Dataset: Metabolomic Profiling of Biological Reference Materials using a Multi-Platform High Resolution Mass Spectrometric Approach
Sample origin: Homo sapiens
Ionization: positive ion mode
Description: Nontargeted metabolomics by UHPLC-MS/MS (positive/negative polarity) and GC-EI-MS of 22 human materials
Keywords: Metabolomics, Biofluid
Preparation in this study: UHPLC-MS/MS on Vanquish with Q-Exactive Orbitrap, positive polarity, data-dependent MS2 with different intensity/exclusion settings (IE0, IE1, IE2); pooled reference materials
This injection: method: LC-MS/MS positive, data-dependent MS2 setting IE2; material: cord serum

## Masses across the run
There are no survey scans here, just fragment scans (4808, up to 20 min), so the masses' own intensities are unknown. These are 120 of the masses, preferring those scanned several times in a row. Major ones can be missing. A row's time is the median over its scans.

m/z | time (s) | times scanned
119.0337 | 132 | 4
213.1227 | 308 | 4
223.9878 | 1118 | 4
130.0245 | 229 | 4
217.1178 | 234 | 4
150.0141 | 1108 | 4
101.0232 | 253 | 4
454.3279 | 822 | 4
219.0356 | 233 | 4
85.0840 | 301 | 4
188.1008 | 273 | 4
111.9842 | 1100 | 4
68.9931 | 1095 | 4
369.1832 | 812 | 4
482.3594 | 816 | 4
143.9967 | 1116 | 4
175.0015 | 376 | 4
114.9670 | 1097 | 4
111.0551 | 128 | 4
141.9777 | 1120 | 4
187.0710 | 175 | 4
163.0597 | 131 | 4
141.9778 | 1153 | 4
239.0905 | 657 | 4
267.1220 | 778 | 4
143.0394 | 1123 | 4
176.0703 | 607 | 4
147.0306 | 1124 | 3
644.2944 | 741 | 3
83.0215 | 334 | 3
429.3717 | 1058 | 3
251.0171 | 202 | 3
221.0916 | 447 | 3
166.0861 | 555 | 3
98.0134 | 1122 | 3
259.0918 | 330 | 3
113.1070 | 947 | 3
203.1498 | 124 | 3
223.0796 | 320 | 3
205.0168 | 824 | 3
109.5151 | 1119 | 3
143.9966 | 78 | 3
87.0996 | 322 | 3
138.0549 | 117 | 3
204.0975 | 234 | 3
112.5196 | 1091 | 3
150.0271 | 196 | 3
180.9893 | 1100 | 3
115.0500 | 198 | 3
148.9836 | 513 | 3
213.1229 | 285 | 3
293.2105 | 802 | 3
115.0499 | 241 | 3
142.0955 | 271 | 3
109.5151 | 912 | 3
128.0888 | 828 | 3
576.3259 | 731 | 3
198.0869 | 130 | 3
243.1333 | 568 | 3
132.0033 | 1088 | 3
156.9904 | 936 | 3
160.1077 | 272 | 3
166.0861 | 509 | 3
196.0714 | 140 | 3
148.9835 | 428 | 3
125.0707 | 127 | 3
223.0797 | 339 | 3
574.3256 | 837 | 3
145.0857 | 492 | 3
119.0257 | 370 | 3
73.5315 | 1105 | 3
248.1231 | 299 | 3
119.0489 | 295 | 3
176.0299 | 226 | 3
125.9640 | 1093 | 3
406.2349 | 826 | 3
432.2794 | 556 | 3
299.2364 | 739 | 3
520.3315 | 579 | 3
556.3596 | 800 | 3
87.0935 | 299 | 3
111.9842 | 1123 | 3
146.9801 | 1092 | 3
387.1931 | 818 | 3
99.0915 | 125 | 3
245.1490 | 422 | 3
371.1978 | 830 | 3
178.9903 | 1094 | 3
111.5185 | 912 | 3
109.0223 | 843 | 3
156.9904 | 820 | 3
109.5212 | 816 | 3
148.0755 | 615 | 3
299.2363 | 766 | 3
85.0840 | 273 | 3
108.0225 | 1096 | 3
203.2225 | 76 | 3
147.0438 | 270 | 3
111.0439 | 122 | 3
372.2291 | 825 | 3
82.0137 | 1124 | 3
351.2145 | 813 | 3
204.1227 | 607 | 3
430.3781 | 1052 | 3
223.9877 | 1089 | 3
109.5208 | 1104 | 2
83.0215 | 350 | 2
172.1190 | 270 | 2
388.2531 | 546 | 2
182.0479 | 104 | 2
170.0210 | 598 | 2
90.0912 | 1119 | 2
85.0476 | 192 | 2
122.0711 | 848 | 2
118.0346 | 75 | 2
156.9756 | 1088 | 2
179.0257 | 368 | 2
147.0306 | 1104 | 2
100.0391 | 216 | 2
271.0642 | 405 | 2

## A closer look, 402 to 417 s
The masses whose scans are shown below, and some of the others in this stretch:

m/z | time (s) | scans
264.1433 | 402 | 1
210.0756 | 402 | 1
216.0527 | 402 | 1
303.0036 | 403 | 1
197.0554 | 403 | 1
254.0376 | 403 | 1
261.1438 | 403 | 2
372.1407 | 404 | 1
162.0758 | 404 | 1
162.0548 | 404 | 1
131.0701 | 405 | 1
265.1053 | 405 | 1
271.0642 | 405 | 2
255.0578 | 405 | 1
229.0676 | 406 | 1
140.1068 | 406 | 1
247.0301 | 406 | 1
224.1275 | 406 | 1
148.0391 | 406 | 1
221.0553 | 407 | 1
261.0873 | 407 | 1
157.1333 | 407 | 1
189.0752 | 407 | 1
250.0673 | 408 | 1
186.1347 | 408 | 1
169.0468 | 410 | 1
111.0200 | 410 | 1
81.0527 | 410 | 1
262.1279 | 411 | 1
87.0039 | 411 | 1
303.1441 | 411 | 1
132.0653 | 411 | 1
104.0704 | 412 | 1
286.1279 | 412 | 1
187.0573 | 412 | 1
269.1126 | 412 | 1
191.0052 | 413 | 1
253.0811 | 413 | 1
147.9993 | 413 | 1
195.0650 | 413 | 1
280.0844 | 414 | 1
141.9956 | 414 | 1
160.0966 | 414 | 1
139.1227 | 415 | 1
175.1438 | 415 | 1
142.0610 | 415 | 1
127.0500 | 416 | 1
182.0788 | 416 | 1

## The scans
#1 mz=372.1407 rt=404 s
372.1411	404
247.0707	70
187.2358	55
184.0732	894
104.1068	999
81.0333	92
Ion C13H27NO9P+, likely [M+H]+ of C13H26NO9P; structure open. Class: Glycerophospholipids.
Structure candidates for C13H26NO9P [M+H]+, most likely first:
CC(=O)OCC(COP(=O)([O-])OCC[N+](C)(C)C)OC(=O)CCO (in silico) (16%)
other (84%)

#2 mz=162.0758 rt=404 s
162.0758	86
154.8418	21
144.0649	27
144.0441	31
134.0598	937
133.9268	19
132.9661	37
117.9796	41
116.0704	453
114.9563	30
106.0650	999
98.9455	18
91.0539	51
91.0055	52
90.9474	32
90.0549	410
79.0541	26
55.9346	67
Precursor loses CH2O2 to 116.0704. Ion C6H12NO4+, likely [M+H]+ of C6H11NO4; structure open.

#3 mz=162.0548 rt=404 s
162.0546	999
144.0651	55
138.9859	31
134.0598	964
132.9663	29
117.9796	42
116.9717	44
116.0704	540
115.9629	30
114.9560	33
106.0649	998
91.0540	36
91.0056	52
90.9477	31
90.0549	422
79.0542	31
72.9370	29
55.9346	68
Ion C9H8NO2+, likely [M+H]+ of C9H7NO2; structure open.
Structure candidates for C9H7NO2 [M+H]+, most likely first:
6-Amino-2H-chromen-2-one, Nc1ccc2oc(=O)ccc2c1 (16%)
3-Aminocoumarin, Nc1cc2ccccc2oc1=O (4%)
other (80%)

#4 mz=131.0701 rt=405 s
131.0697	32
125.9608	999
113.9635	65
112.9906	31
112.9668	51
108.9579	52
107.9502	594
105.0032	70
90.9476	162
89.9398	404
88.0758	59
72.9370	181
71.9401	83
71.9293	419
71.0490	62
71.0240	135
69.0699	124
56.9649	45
Likely inorganic or metal-containing ion.

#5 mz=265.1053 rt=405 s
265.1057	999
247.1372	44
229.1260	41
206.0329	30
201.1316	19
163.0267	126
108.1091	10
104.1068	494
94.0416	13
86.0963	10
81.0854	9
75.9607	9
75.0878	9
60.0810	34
Small ions: 104.1068 C5H14NO+, 60.0810 C3H10N+. Often a marker: 104.1068 (choline); isomers are possible. Tentative formulas, best first: C13H14N4NaO+, score 0.15. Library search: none.

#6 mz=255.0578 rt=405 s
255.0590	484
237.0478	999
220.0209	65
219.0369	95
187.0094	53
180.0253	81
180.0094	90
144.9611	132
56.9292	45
Precursor loses H2O to 237.0478. Tentative formulas, best first: C8H12N2NaO6+, score 0.72; C14H11N2OS+, score 0.15. Top candidate: [M+Na]+ of C8H12N2O6. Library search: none.

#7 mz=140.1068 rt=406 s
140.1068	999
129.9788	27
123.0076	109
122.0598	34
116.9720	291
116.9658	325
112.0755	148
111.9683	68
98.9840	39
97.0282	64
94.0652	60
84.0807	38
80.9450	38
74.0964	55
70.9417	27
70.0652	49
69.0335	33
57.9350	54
Precursor loses C2H4 to 112.0755, C2H6O to 94.0652. Best ion formula, uncertain: C8H14NO+.

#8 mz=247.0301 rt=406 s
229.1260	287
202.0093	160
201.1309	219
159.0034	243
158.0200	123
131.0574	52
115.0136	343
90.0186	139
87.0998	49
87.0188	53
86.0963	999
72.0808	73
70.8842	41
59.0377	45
Precursor loses CH3NO to 202.0093. No formula scored well. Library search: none.

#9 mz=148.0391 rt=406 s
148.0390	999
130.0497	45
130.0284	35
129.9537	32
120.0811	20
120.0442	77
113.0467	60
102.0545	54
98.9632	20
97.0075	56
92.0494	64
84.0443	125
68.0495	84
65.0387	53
Precursor loses H2O to 130.0284, CO to 120.0442. The ion is C8H6NO2+.

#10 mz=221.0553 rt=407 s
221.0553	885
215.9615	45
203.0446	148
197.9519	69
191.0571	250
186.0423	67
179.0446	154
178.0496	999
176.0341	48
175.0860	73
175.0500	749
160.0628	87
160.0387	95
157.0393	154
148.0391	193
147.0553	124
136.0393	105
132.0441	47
Ion C10H9N2O4+, likely [M+H]+ of C10H8N2O4; structure open.
Structure candidates for C10H8N2O4 [M+H]+, most likely first:
ON=Cc1ccc(-c2ccc(C=NO)o2)o1 (8%)
N,8-dihydroxy-4-oxo-1H-quinoline-2-carboxamide, O=C(NO)c1cc(=O)c2cccc(O)c2[nH]1 (3%)
other (89%)

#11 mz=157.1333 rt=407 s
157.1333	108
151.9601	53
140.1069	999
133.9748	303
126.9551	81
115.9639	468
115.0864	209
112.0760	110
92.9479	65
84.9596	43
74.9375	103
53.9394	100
Ion C8H17N2O+, likely [M+H]+ of C8H16N2O; structure open.

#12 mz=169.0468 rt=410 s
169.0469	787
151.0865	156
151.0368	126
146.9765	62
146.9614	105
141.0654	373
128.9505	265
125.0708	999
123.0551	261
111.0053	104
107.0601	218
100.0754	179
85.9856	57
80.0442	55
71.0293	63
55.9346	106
Precursor loses H2O to 151.0368. Best ion formula, uncertain: C6H10NaO4+. Another ion of the same compound would help confirm this.

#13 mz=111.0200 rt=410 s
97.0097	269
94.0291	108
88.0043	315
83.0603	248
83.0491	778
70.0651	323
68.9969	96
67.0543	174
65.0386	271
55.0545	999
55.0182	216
Small ions: 55.0182 C3H3O+. No formula scored well. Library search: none.

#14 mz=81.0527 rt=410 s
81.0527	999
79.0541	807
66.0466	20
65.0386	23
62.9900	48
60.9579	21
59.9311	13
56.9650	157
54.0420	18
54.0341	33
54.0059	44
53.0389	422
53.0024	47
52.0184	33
No formula scored well. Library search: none.

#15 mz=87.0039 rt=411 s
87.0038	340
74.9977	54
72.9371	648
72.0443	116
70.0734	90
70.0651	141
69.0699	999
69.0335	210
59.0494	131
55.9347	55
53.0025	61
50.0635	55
No formula scored well. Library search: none.

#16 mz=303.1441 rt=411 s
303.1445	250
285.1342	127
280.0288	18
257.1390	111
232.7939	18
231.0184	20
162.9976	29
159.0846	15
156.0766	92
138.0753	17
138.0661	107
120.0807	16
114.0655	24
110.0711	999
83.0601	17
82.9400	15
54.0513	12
Ion C15H19N4O3+, likely [M+H]+ of C15H18N4O3; structure open. Class: Carboxylic acids and derivatives.
Structure candidates for C15H18N4O3 [M+H]+, most likely first:
Histidinyl-Phenylalanine, NC(Cc1cnc[nH]1)C(=O)NC(Cc1ccccc1)C(=O)O (19%)
Phe-his, NC(Cc1ccccc1)C(=O)NC(Cc1cnc[nH]1)C(=O)O (4%)
other (77%)

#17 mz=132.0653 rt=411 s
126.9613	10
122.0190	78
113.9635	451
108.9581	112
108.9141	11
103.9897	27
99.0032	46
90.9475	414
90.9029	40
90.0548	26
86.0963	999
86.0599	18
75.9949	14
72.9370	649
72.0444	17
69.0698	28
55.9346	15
Best ion formula, uncertain: C5H10NO3+. Another ion of the same compound would help confirm this. Much of the strong signal is not assigned to this ion.

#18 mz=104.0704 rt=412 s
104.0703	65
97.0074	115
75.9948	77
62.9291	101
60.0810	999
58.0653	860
Ion C4H10NO2+, likely [M+H]+ of C4H9NO2; structure open.
Structure candidates for C4H9NO2 [M+H]+, most likely first:
N-Ethylglycine, CCNCC(=O)O (34%)
Dimethylglycine, CN(C)CC(=O)O (10%)
3-amino-1-hydroxybutan-2-one, CC(N)C(=O)CO (6%)
Methyl L-alaninate, COC(=O)C(C)N (4%)
other (46%)

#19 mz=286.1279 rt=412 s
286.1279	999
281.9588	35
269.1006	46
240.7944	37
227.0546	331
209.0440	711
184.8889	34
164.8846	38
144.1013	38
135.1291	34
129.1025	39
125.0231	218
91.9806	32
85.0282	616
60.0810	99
The ion is C13H20NO6+.

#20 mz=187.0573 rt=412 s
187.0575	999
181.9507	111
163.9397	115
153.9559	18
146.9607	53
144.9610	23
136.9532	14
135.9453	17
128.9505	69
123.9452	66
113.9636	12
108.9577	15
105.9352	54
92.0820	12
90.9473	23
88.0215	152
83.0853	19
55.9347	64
Best ion formula, uncertain: C6H12NaO5+. This spectrum alone may not be enough to confirm it.

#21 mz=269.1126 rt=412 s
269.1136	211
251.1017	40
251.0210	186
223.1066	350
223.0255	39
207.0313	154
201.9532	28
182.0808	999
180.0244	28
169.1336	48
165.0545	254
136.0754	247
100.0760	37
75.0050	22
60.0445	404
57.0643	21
Formula C12H16N2O5, ion [M+H]+. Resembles Ser-Tyr (c1cc(CC(NC(=O)C(N)CO)C(=O)O)ccc1O) but not peak for peak; possibly an isomer.

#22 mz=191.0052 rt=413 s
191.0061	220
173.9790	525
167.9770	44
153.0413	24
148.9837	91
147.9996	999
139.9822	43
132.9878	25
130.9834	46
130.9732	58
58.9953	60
Ion C4H7N4OS2+, likely [M+H]+ of C4H6N4OS2; structure open.
Structure candidates for C4H6N4OS2 [M+H]+, most likely first:
(5-methylsulfanyl-1,3,4-thiadiazol-2-yl)urea, CSc1nnc(NC(N)=O)s1 (22%)
NC(=O)NCc1n[nH]c(=S)s1 (in silico) (4%)
Cc1nnc(SNC(N)=O)s1 (in silico) (3%)
other (71%)

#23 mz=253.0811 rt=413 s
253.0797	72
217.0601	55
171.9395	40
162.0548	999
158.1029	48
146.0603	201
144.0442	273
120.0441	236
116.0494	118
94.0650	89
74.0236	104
Ion C11H13N2O5+, likely [M+H]+ of C11H12N2O5; structure open.
Structure candidates for C11H12N2O5 [M+H]+, most likely first:
NC(CC(=O)Nc1ccccc1C(=O)O)C(=O)O (in silico) (11%)
2-[(2-aminobenzoyl)amino]butanedioic acid, Nc1ccccc1C(=O)NC(CC(=O)O)C(=O)O (11%)
2-amino-4-[2-(carboxyamino)phenyl]-4-oxobutanoic acid, NC(CC(=O)c1ccccc1NC(=O)O)C(=O)O (4%)
other (74%)

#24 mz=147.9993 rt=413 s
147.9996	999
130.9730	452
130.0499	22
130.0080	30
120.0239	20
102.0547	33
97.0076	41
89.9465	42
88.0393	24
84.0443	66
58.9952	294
Ion C3H6N3S2+, likely [M+H]+ of C3H5N3S2; structure open.

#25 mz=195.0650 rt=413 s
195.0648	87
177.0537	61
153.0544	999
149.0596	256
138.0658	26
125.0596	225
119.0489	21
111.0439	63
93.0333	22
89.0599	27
Precursor loses C2H2O to 153.0544, CH2O2 to 149.0596. Tentatively Vanillin acetate, COc1cc(C=O)ccc1OC(C)=O or a related isomer (C10H10O4, [M+H]+).
Structure candidates for C10H10O4 [M+H]+, most likely first:
Vanillin acetate, COc1cc(C=O)ccc1OC(C)=O (33%)
(5-formyl-2-methoxyphenyl) acetate, COc1ccc(C=O)cc1OC(C)=O (7%)
other (60%)

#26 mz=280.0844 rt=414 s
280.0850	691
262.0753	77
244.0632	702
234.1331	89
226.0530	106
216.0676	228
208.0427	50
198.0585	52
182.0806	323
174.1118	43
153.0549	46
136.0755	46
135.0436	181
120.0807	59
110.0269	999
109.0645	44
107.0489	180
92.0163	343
Precursor loses 2 H2O to 244.0632, 3 H2O to 226.0530, CH2O2 + H2O to 216.0676. Small ions: 120.0807 C8H10N+, 107.0489 C7H7O+. Tentative formulas, best first: C10H18NO6S+, score 0.89. Top candidate: [M+H]+ of C10H17NO6S. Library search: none.

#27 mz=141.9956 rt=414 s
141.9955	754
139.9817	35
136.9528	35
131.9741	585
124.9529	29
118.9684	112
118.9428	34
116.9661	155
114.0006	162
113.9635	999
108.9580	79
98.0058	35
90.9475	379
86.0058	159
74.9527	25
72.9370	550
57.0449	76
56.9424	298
Likely inorganic or metal-containing ion.

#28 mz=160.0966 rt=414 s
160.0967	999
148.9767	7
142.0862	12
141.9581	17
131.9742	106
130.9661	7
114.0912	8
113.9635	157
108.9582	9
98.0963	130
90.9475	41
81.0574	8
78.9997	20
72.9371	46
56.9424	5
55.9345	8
Best ion formula, uncertain: C7H14NO3+.

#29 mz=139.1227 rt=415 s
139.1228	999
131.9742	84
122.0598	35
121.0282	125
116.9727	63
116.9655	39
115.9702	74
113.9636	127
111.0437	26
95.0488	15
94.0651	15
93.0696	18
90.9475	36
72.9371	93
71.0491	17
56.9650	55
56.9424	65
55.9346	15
Likely inorganic or metal-containing ion.

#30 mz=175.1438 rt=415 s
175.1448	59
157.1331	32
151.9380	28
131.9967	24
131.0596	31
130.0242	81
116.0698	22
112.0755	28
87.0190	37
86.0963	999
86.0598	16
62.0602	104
Ion C8H19N2O2+, likely [M+H]+ of C8H18N2O2; structure open. Class: Carboxylic acids and derivatives.
Structure candidates for C8H18N2O2 [M+H]+, most likely first:
2-aminoethyl (2S)-2-amino-4-methylpentanoate, CC(C)CC(N)C(=O)OCCN (36%)
2-amino-N-(2-hydroxyethyl)-4-methylpentanamide, CC(C)CC(N)C(=O)NCCO (5%)
2-aminoethyl (2S,3S)-2-amino-3-methylpentanoate, CCC(C)C(N)C(=O)OCCN (3%)
other (56%)

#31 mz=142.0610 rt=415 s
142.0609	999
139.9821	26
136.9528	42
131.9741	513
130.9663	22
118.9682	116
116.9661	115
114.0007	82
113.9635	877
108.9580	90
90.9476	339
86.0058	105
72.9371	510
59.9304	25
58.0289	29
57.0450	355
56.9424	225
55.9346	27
Likely inorganic or metal-containing ion.

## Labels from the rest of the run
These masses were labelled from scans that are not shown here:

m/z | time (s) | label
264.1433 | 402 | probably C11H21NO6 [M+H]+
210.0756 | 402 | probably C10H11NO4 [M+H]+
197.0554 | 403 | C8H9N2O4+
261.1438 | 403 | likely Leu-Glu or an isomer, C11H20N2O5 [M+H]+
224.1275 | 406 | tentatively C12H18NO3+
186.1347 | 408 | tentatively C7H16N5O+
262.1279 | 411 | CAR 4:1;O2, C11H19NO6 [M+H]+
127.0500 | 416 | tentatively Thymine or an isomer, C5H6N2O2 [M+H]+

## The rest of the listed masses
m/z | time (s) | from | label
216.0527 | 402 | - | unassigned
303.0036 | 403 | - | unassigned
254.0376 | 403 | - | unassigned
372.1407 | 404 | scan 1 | probably C13H26NO9P [M+H]+
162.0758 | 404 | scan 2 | probably C6H11NO4 [M+H]+
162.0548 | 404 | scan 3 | probably C9H7NO2 [M+H]+
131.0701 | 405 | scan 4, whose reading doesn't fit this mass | unassigned
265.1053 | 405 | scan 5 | unassigned
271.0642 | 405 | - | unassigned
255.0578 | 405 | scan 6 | unassigned
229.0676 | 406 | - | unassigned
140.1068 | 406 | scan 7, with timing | probably [M+H-NH3]+ of the molecule that gives 157.1333 (C8H16N2O)
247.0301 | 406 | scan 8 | unassigned
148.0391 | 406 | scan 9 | probably C8H6NO2+
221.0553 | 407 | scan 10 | probably C10H8N2O4 [M+H]+
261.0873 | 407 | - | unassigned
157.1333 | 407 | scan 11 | probably C8H16N2O [M+H]+
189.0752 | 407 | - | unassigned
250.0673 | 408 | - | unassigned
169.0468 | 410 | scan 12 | tentatively C6H10NaO4+
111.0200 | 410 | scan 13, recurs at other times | unassigned (perhaps background, or a peak's tail)
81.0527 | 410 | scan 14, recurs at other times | unassigned (perhaps background, or a peak's tail)
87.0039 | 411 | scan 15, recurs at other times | unassigned (perhaps background, or a peak's tail)
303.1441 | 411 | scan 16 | probably C15H18N4O3 [M+H]+
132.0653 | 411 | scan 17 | tentatively C5H10NO3+ (the spectrum may be mixed)
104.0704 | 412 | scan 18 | probably C4H9NO2 [M+H]+
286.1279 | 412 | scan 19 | C13H20NO6+
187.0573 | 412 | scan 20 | tentatively C6H12NaO5+
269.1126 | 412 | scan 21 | tentatively Ser-Tyr or an isomer, C12H16N2O5 [M+H]+
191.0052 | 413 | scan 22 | probably C4H6N4OS2 [M+H]+
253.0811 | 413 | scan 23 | probably C11H12N2O5 [M+H]+
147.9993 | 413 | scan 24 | probably C3H5N3S2 [M+H]+
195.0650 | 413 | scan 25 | tentatively Vanillin acetate or an isomer, C10H10O4 [M+H]+
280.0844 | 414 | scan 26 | unassigned
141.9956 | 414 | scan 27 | probably an inorganic or metal-containing ion
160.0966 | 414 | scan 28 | tentatively C7H14NO3+
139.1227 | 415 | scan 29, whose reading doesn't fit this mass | unassigned
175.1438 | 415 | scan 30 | probably C8H18N2O2 [M+H]+
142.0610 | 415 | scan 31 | probably an inorganic or metal-containing ion
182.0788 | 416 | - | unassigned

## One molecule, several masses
- At 407 s, 2 masses probably come from one molecule, C8H16N2O: 157.1333 [M+H]+ and 140.1068 [M+H-NH3]+.